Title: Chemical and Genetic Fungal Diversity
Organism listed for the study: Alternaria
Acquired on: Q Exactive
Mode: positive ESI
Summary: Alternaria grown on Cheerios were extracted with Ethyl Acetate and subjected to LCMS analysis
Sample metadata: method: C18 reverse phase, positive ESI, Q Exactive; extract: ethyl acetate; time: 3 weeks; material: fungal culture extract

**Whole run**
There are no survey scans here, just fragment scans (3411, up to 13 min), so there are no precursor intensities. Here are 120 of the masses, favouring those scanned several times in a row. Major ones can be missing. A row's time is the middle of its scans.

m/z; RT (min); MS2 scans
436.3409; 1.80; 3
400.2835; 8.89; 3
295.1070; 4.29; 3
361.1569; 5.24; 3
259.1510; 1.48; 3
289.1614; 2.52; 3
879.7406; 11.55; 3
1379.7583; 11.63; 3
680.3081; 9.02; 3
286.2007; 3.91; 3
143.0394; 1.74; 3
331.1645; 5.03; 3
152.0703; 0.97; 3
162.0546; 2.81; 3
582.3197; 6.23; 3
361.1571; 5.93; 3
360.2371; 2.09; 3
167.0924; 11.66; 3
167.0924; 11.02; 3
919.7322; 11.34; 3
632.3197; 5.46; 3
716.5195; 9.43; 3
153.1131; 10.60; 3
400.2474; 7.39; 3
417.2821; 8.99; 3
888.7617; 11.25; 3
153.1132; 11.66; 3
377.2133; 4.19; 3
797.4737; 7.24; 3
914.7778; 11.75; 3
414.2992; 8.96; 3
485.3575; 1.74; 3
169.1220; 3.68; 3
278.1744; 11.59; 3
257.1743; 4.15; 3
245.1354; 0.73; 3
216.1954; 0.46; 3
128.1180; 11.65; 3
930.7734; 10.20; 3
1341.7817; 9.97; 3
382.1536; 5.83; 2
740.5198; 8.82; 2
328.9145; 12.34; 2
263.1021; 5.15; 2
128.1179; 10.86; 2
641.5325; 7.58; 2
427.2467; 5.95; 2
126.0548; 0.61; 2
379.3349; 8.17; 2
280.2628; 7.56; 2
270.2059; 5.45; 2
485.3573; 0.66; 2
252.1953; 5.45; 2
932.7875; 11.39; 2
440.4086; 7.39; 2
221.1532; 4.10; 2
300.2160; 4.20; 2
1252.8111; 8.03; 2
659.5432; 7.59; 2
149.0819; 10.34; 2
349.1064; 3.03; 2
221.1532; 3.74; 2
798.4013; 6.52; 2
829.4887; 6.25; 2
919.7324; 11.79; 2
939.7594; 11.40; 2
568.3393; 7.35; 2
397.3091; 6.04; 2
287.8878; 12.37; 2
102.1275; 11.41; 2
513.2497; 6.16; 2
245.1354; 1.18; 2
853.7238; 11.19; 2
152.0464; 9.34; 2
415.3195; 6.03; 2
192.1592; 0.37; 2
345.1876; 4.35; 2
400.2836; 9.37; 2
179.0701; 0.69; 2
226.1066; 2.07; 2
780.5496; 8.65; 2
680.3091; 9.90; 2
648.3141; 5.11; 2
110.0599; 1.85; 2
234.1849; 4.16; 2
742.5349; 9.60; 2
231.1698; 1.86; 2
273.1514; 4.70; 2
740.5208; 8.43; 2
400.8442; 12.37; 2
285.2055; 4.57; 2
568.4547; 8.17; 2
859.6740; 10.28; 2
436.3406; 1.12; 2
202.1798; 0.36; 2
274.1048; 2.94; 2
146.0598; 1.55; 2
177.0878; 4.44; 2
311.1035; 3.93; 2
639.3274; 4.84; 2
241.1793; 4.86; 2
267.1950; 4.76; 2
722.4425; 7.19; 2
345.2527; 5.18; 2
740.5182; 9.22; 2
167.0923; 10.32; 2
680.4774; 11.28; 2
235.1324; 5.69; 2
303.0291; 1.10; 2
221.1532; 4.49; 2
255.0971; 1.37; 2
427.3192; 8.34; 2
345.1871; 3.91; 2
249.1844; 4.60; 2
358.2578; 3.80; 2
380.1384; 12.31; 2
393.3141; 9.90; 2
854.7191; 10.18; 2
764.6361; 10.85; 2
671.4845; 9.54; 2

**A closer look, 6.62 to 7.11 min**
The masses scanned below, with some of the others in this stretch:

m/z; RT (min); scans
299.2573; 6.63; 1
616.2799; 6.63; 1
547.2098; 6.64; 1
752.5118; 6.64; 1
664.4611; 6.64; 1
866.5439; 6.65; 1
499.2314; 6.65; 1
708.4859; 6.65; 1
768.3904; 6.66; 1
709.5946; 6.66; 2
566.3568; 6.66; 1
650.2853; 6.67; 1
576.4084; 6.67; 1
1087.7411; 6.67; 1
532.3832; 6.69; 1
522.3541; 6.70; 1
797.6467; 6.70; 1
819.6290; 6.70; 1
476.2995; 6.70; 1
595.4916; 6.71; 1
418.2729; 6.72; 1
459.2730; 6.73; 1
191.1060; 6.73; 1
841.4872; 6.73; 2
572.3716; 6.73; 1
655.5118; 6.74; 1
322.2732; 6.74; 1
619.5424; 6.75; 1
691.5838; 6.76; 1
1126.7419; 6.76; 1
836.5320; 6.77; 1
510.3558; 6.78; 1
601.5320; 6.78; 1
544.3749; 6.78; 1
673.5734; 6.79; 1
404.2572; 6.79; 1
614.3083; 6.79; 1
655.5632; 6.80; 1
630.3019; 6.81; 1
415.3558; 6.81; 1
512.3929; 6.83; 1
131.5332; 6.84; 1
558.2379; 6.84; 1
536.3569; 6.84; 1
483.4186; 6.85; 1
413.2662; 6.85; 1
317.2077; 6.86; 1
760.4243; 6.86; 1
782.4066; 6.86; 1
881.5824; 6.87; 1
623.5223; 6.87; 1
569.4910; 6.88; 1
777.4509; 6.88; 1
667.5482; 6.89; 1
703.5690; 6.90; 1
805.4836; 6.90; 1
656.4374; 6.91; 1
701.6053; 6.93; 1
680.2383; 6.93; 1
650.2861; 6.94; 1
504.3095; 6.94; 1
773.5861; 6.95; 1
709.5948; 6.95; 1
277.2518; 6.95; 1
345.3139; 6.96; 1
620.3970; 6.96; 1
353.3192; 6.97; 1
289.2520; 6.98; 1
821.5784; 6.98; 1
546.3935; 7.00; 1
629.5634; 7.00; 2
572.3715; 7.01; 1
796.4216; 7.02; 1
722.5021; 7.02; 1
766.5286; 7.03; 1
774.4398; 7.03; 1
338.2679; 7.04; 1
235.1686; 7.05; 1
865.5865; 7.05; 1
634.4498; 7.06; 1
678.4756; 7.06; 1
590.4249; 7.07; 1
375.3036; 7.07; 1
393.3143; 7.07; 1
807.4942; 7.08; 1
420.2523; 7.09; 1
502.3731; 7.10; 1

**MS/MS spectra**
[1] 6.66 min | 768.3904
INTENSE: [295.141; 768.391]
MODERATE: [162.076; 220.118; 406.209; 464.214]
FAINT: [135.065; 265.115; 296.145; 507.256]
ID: Fragments with one fitting formula: 162.076 C6H12NO4+, 135.065 C5H11O4+.

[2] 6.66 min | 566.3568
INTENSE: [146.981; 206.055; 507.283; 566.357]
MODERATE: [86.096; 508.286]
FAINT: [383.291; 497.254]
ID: Ion formula C29H54NNaO6P+; adduct and structure open. Another ion of the same compound would help confirm this. (p = 0.92).
Annotated peaks:
- 86.096 C5H12N+
- 146.981 C2H5NaO4P+
- 206.055 C5H14NNaO4P+
- 507.283 C26H45NaO6P+
- 566.357 precursor

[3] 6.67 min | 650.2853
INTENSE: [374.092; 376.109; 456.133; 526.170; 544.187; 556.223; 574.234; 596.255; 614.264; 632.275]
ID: Neutral losses: H2O to 632.275, 2 H2O to 614.264, 3 H2O to 596.255. Ranked ion formulas (unconfirmed): C38H40N3O7+, score 0.13.

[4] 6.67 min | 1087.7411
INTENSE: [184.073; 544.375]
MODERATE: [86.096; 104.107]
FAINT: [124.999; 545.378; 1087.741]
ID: The ion at 544.375 would be the monomer if this is a proton-bound dimer. Fragments with one fitting formula: 104.107 C5H14NO+, 86.096 C5H12N+.

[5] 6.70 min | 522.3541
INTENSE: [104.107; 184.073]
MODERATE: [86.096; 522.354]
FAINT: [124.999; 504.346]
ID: [M+H]+ of LPC 18:1, C26H52NO7P (rule-based lipid annotation).
Annotated peaks:
- 86.096 C5H12N+
- 104.107 C5H14NO+
- 124.999 C2H6O4P+
- 184.073 C5H15NO4P+
- 522.354 precursor

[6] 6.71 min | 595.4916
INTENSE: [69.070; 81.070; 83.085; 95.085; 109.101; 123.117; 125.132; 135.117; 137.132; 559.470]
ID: Best ion formula, uncertain: C36H67O6+. (p = 0.79).
Annotated peaks:
- 69.070 C5H9+
- 81.070 C6H9+
- 83.085 C6H11+
- 95.085 C7H11+
- 109.101 C8H13+
- 123.117 C9H15+
- 125.132 C9H17+
- 135.117 C10H15+
- 137.132 C10H17+
- 559.470 C36H63O4+

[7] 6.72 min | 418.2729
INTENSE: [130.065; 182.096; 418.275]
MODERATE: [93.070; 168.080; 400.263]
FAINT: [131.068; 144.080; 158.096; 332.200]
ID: Ion formula C28H36NO2+; adduct and structure open. (p = 0.99).
Annotated peaks:
- 93.070 C7H9+
- 130.065 C9H8N+
- 144.080 C10H10N+
- 158.096 C11H12N+
- 168.080 C12H10N+
- 182.096 C13H12N+
- 332.200 C23H26NO+
- 400.263 C28H34NO+
- 418.275 precursor

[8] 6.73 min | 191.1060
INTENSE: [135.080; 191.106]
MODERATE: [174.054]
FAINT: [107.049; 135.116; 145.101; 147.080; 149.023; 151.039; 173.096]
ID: Ion formula C12H15O2+; adduct and structure open. (p = 1.00).
Annotated peaks:
- 107.049 C7H7O+
- 135.080 C9H11O+
- 135.116 C10H15+
- 145.101 C11H13+
- 147.080 C10H11O+
- 173.096 C12H13O+
- 191.106 precursor

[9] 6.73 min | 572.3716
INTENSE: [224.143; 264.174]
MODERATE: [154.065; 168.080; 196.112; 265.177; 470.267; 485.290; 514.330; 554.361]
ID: Neutral losses: H2O to 554.361. Ranked ion formulas (unconfirmed): C37H50NO4+, score 0.83. If C37H50NO4+: peaks explained: 554.361 C37H48NO3+, 514.330 C34H44NO3+, 470.267 C31H36NO3+, 264.174 C19H22N+, 224.143 C16H18N+, 196.112 C14H14N+, 168.080 C12H10N+, 154.065 C11H8N+.

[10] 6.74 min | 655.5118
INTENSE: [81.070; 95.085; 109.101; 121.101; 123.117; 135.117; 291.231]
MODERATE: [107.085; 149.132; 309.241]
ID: Ranked ion formulas (unconfirmed): C38H71O8+, score 0.54. Top candidate: [M+H]+ of C38H70O8. If C38H71O8+: assigned product ions: 309.241 C19H33O3+, 291.231 C19H31O2+, 149.132 C11H17+, 135.117 C10H15+, 123.117 C9H15+, 121.101 C9H13+, 109.101 C8H13+, 107.085 C8H11+, 95.085 C7H11+, 81.070 C6H9+.

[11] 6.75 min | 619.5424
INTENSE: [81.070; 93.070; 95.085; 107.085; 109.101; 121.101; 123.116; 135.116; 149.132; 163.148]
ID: Formula only (level 4): ion C43H71O2+; adduct uncertain.
Annotated peaks:
- 81.070 C6H9+
- 93.070 C7H9+
- 95.085 C7H11+
- 107.085 C8H11+
- 109.101 C8H13+
- 121.101 C9H13+
- 123.116 C9H15+
- 135.116 C10H15+
- 149.132 C11H17+
- 163.148 C12H19+

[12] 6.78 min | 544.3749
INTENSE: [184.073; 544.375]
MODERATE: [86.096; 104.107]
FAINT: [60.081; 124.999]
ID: Ion formula C29H55NO6P+; adduct and structure open. (p = 0.97).
Candidates for C29H55NO6P [M]+, with the chance of each:
- CC1CC=CCCC=CCCCCCCCCCCCCC(OP(=O)(O)OCC[N+](C)(C)C)CC(=O)O1 11%
- none of these 89%
Annotated peaks:
- 60.081 C3H10N+
- 86.096 C5H12N+
- 104.107 C5H14NO+
- 124.999 C2H6O4P+
- 184.073 C5H15NO4P+
- 544.375 precursor

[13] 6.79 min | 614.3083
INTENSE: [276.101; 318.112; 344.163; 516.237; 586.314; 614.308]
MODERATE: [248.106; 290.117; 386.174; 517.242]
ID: Neutral losses: CO to 586.314. Ranked ion formulas (unconfirmed): C37H44NO7+, score 0.32.

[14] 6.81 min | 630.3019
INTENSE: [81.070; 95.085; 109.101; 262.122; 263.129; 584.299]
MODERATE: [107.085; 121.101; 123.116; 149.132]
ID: Fragments with one fitting formula: 149.132 C11H17+, 123.116 C9H15+, 121.101 C9H13+, 109.101 C8H13+, 107.085 C8H11+, 95.085 C7H11+, 81.070 C6H9+. Ranked ion formulas (unconfirmed): C30H49NO11P+, score 0.44.

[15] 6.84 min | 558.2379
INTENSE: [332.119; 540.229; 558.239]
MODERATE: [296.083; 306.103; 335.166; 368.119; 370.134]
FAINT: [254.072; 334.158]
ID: Unassigned.

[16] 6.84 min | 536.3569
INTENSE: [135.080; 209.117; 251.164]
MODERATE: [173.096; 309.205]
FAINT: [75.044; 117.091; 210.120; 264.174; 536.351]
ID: Ion C30H50NO7+, likely [M+NH4]+ of C30H46O7; structure open. (p = 0.94). Likely class: Benzene and substituted derivatives.
Annotated peaks:
- 75.044 C3H7O2+
- 117.091 C6H13O2+
- 135.080 C9H11O+
- 173.096 C12H13O+
- 209.117 C12H17O3+
- 251.164 C15H23O3+
- 264.174 C19H22N+
- 309.205 C18H29O4+
- 536.351 precursor

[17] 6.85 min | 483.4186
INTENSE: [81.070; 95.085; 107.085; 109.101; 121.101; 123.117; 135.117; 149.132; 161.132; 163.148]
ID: Ion formula C33H55O2+; adduct and structure open. (p = 0.97).
Annotated peaks:
- 81.070 C6H9+
- 95.085 C7H11+
- 107.085 C8H11+
- 109.101 C8H13+
- 121.101 C9H13+
- 123.117 C9H15+
- 135.117 C10H15+
- 149.132 C11H17+
- 161.132 C12H17+
- 163.148 C12H19+

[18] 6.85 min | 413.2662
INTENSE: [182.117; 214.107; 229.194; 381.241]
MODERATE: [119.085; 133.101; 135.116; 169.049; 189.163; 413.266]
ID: Ion formula C26H37O4+; adduct and structure open. (p = 0.98).
Annotated peaks:
- 119.085 C9H11+
- 133.101 C10H13+
- 135.116 C10H15+
- 169.049 C8H9O4+
- 189.163 C14H21+
- 229.194 C17H25+
- 381.241 C25H33O3+
- 413.266 precursor

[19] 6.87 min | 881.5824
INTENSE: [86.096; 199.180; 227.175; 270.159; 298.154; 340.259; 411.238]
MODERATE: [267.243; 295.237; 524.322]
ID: Fragments with one fitting formula: 86.096 C5H12N+.

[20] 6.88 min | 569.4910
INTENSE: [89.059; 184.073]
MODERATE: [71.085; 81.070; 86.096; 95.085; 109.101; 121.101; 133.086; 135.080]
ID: Fragments with one fitting formula: 135.080 C9H11O+, 133.086 C6H13O3+, 121.101 C9H13+, 109.101 C8H13+, 95.085 C7H11+, 89.059 C4H9O2+, 86.096 C5H12N+, 81.070 C6H9+, 71.085 C5H11+.

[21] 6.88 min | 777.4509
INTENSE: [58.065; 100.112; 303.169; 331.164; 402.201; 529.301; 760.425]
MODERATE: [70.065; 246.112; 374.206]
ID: Neutral losses: NH3 to 760.425. Fragments with one fitting formula: 100.112 C6H14N+, 70.065 C4H8N+, 58.065 C3H8N+.

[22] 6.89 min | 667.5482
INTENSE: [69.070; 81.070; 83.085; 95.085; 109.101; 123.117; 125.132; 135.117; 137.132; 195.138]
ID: Ranked ion formulas (unconfirmed): C40H75O7+, score 0.60. Top candidate: [M+H]+ of C40H74O7. If C40H75O7+: fragment formulas: 195.138 C12H19O2+, 137.132 C10H17+, 135.117 C10H15+, 125.132 C9H17+, 123.117 C9H15+, 109.101 C8H13+, 95.085 C7H11+, 83.085 C6H11+, 81.070 C6H9+, 69.070 C5H9+. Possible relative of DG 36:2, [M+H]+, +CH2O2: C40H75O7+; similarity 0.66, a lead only.

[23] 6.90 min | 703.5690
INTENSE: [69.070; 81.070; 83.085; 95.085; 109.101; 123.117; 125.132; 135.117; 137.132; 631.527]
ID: Ranked ion formulas (unconfirmed): C40H79O9+, score 0.59. Top candidate: [M+H]+ of C40H78O9. If C40H79O9+: fragments: 631.527 C40H71O5+, 137.132 C10H17+, 135.117 C10H15+, 125.132 C9H17+, 123.117 C9H15+, 109.101 C8H13+, 95.085 C7H11+, 83.085 C6H11+, 81.070 C6H9+, 69.070 C5H9+.

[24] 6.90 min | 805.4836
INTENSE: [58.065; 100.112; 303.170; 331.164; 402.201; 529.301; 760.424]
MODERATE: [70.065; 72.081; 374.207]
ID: Neutral losses: C2H7N to 760.424. Fragments with one fitting formula: 100.112 C6H14N+, 72.081 C4H10N+, 70.065 C4H8N+, 58.065 C3H8N+.

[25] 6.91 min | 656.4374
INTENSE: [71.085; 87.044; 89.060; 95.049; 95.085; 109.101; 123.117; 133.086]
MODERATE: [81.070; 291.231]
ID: Best ion formula, uncertain: C35H62NO10+. This scan alone may not settle the call. (p = 0.64).
Annotated peaks:
- 71.085 C5H11+
- 81.070 C6H9+
- 87.044 C4H7O2+
- 95.049 C6H7O+
- 95.085 C7H11+
- 109.101 C8H13+
- 123.117 C9H15+
- 291.231 C19H31O2+

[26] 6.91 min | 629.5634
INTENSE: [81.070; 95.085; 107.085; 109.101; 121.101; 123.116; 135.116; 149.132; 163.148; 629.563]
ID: Ranked ion formulas (unconfirmed): C45H73O+, score 0.85. Top candidate: [M+H]+ of C45H72O. If C45H73O+: assigned product ions: 163.148 C12H19+, 149.132 C11H17+, 135.116 C10H15+, 123.116 C9H15+, 121.101 C9H13+, 109.101 C8H13+, 107.085 C8H11+, 95.085 C7H11+, 81.070 C6H9+.

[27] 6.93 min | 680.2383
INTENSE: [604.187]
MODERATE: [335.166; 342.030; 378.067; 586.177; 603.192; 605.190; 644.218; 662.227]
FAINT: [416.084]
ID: Neutral losses: H2O to 662.227, 2 H2O to 644.218.

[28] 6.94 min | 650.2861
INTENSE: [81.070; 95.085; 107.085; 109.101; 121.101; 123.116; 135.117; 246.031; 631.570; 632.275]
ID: Neutral losses: H2O to 632.275. Fragments with one fitting formula: 135.117 C10H15+, 123.116 C9H15+, 121.101 C9H13+, 109.101 C8H13+, 107.085 C8H11+, 95.085 C7H11+, 81.070 C6H9+. Ranked ion formulas (unconfirmed): C36H45NO8P+, score 0.34.

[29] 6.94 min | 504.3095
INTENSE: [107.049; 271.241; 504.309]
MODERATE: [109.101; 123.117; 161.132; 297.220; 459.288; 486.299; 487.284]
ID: Ion formula C32H42NO4+; adduct and structure open. (p = 1.00).
Annotated peaks:
- 107.049 C7H7O+
- 109.101 C8H13+
- 123.117 C9H15+
- 161.132 C12H17+
- 271.241 C20H31+
- 297.220 C21H29O+
- 459.288 C31H39O3+
- 486.299 C32H40NO3+
- 487.284 C32H39O4+
- 504.309 precursor

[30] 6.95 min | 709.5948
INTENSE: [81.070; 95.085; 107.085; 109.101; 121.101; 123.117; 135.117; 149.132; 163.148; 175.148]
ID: Fragments with one fitting formula: 163.148 C12H19+, 149.132 C11H17+, 135.117 C10H15+, 123.117 C9H15+, 121.101 C9H13+, 109.101 C8H13+, 107.085 C8H11+, 95.085 C7H11+, 81.070 C6H9+.

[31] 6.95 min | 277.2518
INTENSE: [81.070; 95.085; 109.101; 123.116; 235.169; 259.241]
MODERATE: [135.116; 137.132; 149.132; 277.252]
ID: Ion formula C19H33O+; adduct and structure open. (p = 1.00).
Annotated peaks:
- 81.070 C6H9+
- 95.085 C7H11+
- 109.101 C8H13+
- 123.116 C9H15+
- 135.116 C10H15+
- 137.132 C10H17+
- 149.132 C11H17+
- 259.241 C19H31+
- 277.252 precursor

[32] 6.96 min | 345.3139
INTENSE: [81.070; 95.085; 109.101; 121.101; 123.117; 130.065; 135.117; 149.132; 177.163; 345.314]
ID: Ion formula C24H41O+; adduct and structure open. (p = 0.97).
Annotated peaks:
- 81.070 C6H9+
- 95.085 C7H11+
- 109.101 C8H13+
- 121.101 C9H13+
- 123.117 C9H15+
- 135.117 C10H15+
- 149.132 C11H17+
- 177.163 C13H21+
- 345.314 precursor

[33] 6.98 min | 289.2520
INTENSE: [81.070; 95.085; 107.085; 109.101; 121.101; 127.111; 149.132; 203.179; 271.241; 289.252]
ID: Ion formula C20H33O+; adduct and structure open. (p = 1.00).
Annotated peaks:
- 81.070 C6H9+
- 95.085 C7H11+
- 107.085 C8H11+
- 109.101 C8H13+
- 121.101 C9H13+
- 127.111 C8H15O+
- 149.132 C11H17+
- 203.179 C15H23+
- 271.241 C20H31+
- 289.252 precursor

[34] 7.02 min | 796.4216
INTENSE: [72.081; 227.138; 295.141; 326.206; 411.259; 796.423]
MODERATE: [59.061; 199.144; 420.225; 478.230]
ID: Fragments with one fitting formula: 72.081 C4H10N+, 59.061 C2H7N2+.

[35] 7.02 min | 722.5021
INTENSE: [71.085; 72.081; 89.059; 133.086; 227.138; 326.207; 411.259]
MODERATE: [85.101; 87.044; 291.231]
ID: Ion formula C37H72NO12+; adduct and structure open. (p = 0.93). Likely class: Phenol ethers.
Annotated peaks:
- 71.085 C5H11+
- 85.101 C6H13+
- 87.044 C4H7O2+
- 89.059 C4H9O2+
- 133.086 C6H13O3+
- 291.231 C19H31O2+
- 411.259 C19H39O9+

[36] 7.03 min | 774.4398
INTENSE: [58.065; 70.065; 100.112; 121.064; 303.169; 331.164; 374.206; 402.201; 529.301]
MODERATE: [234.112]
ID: Fragments with one fitting formula: 121.064 C8H9O+, 100.112 C6H14N+, 70.065 C4H8N+, 58.065 C3H8N+.

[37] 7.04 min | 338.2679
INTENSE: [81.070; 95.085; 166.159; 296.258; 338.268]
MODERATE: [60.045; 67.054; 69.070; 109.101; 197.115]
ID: Ion formula C20H36NO3+; adduct and structure open. (p = 1.00).
Annotated peaks:
- 60.045 C2H6NO+
- 67.054 C5H7+
- 69.070 C5H9+
- 81.070 C6H9+
- 95.085 C7H11+
- 109.101 C8H13+
- 166.159 C11H20N+
- 296.258 C18H34NO2+
- 338.268 precursor

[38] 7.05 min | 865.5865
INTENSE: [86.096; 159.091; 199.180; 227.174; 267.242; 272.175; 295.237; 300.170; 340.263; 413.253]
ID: Fragments with one fitting formula: 159.091 C10H11N2+, 86.096 C5H12N+.

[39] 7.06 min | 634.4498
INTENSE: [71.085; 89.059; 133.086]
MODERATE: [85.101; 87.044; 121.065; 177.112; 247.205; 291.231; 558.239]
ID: [M+NH4]+, C33H60O10, CCCCCCCCCc1ccc(OCCOCCOCCOCCOCCOCCOCCOCCOCCO)cc1, Nonoxynol-9 [level 2]. Belongs to Benzenoids > Phenol ethers.
Annotated peaks:
- 71.085 C5H11+ (*CCCCC)
- 85.101 C6H13+ (*CCCCCC)
- 87.044 C4H7O2+
- 89.059 C4H9O2+ (*CCOCCO)
- 121.065 C8H9O+
- 133.086 C6H13O3+ (*CCOCCOCCO)
- 177.112 C8H17O4+ (*CCOCCOCCOCCO)
- 247.205 C17H27O+ (*CCOc1ccc(CCCCCCCCC)cc1)
- 291.231 C19H31O2+ (*CCOCCOc1ccc(CCCCCCCCC)cc1)

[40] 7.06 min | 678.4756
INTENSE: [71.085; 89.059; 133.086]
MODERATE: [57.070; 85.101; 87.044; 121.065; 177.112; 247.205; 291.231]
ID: Ion formula C35H68NO11+; adduct and structure open. (p = 0.99).
Annotated peaks:
- 57.070 C4H9+
- 71.085 C5H11+
- 85.101 C6H13+
- 87.044 C4H7O2+
- 89.059 C4H9O2+
- 121.065 C8H9O+
- 133.086 C6H13O3+
- 177.112 C8H17O4+
- 247.205 C17H27O+
- 291.231 C19H31O2+

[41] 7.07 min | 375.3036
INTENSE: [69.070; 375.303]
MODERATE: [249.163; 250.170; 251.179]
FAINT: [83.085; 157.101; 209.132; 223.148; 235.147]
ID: Ion formula C28H39+; adduct and structure open. (p = 1.00).
Annotated peaks:
- 69.070 C5H9+
- 83.085 C6H11+
- 157.101 C12H13+
- 209.132 C16H17+
- 223.148 C17H19+
- 235.147 C18H19+
- 249.163 C19H21+
- 250.170 C19H22+•
- 251.179 C19H23+
- 375.303 precursor

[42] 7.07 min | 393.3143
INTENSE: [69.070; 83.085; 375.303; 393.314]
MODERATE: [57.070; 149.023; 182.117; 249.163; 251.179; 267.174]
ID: Ion formula C28H41O+; adduct and structure open. (p = 0.96). Likely class: Steroids and steroid derivatives.
Annotated peaks:
- 57.070 C4H9+
- 69.070 C5H9+
- 83.085 C6H11+
- 249.163 C19H21+
- 251.179 C19H23+
- 267.174 C19H23O+
- 375.303 C28H39+
- 393.314 precursor

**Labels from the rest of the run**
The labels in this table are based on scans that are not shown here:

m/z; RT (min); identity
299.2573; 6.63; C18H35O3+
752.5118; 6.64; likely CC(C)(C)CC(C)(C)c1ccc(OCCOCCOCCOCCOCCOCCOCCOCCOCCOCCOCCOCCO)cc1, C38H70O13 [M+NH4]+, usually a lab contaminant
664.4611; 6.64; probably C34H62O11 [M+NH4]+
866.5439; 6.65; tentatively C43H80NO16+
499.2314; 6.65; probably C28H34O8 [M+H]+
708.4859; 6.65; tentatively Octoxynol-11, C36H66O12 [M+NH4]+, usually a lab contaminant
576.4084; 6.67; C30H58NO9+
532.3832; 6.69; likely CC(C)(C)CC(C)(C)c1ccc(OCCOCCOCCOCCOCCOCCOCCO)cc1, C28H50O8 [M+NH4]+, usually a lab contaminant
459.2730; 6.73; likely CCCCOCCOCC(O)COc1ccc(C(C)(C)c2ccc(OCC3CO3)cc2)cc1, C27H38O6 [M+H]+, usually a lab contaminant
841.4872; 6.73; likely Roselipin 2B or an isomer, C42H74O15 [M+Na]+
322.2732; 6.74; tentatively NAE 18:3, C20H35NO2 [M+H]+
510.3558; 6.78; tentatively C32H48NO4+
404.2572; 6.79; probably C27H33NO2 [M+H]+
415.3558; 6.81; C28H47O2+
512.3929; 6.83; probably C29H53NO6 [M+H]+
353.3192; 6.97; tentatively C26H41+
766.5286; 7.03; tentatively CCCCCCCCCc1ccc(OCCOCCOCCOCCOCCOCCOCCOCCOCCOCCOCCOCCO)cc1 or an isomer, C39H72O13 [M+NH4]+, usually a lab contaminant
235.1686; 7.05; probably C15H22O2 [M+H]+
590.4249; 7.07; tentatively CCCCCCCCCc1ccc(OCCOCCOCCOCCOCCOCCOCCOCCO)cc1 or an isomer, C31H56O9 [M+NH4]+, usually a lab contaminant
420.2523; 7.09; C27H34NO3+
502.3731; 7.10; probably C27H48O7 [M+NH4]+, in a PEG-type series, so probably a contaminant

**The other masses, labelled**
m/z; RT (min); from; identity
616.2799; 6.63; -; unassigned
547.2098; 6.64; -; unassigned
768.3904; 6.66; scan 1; unassigned
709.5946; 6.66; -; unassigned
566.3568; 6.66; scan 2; probably C29H54NNaO6P+
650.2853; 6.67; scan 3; unassigned
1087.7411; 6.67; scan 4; unassigned
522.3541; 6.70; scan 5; LPC 18:1, C26H52NO7P [M+H]+
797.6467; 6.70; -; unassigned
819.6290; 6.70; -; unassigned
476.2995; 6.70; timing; probably [M+NH4]+ of the molecule that gives 459.2730 (C27H38O6), usually a lab contaminant
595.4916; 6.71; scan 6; tentatively C36H67O6+
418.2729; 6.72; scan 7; C28H36NO2+
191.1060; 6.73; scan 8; C12H15O2+
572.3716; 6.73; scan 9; unassigned
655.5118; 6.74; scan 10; unassigned
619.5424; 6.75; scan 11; C43H71O2+
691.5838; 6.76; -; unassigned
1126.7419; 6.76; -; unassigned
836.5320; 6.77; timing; probably [M+NH4]+ of the molecule that gives 841.4872 (likely Roselipin 2B or an isomer)
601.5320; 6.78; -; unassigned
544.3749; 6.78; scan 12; C29H55NO6P+
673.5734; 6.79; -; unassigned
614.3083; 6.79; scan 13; unassigned
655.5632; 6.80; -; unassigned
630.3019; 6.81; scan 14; unassigned
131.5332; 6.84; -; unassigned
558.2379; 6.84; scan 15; unassigned
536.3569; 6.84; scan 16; probably C30H46O7 [M+NH4]+
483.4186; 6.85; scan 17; C33H55O2+
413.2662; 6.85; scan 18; C26H37O4+
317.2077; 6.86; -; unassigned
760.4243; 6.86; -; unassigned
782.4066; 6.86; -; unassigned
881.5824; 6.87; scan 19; unassigned
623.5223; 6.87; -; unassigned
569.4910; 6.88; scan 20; unassigned
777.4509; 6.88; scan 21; unassigned
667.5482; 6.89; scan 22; unassigned
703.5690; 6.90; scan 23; unassigned
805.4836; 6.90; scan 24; unassigned
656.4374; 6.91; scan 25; tentatively C35H62NO10+
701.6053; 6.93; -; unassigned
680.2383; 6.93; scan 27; unassigned
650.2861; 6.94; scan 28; unassigned
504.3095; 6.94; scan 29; C32H42NO4+
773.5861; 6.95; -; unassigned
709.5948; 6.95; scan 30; unassigned
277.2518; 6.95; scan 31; C19H33O+
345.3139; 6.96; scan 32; C24H41O+
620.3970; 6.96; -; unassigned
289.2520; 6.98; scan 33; C20H33O+
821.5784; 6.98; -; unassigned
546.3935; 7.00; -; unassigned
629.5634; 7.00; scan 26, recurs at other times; unassigned (perhaps background, or a peak's tail)
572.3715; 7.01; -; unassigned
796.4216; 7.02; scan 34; unassigned
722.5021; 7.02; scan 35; C37H72NO12+, in a PEG-type series, so probably a contaminant
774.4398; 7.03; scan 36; unassigned
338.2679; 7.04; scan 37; C20H36NO3+
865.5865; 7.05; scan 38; unassigned
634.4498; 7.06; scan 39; putatively Nonoxynol-9, C33H60O10 [M+NH4]+, usually a lab contaminant
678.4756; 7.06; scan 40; C35H68NO11+, in a PEG-type series, so probably a contaminant
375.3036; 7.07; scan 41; C28H39+
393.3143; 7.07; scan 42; C28H41O+
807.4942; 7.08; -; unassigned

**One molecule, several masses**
- At 6.73 min, 2 masses probably come from one molecule, likely CCCCOCCOCC(O)COc1ccc(C(C)(C)c2ccc(OCC3CO3)cc2)cc1 (C27H38O6), usually a lab contaminant: 459.2730 [M+H]+ and 476.2995 [M+NH4]+.
- At 6.73 min, 2 masses probably come from one molecule, likely Roselipin 2B or an isomer (C42H74O15): 841.4872 [M+Na]+ and 836.5320 [M+NH4]+.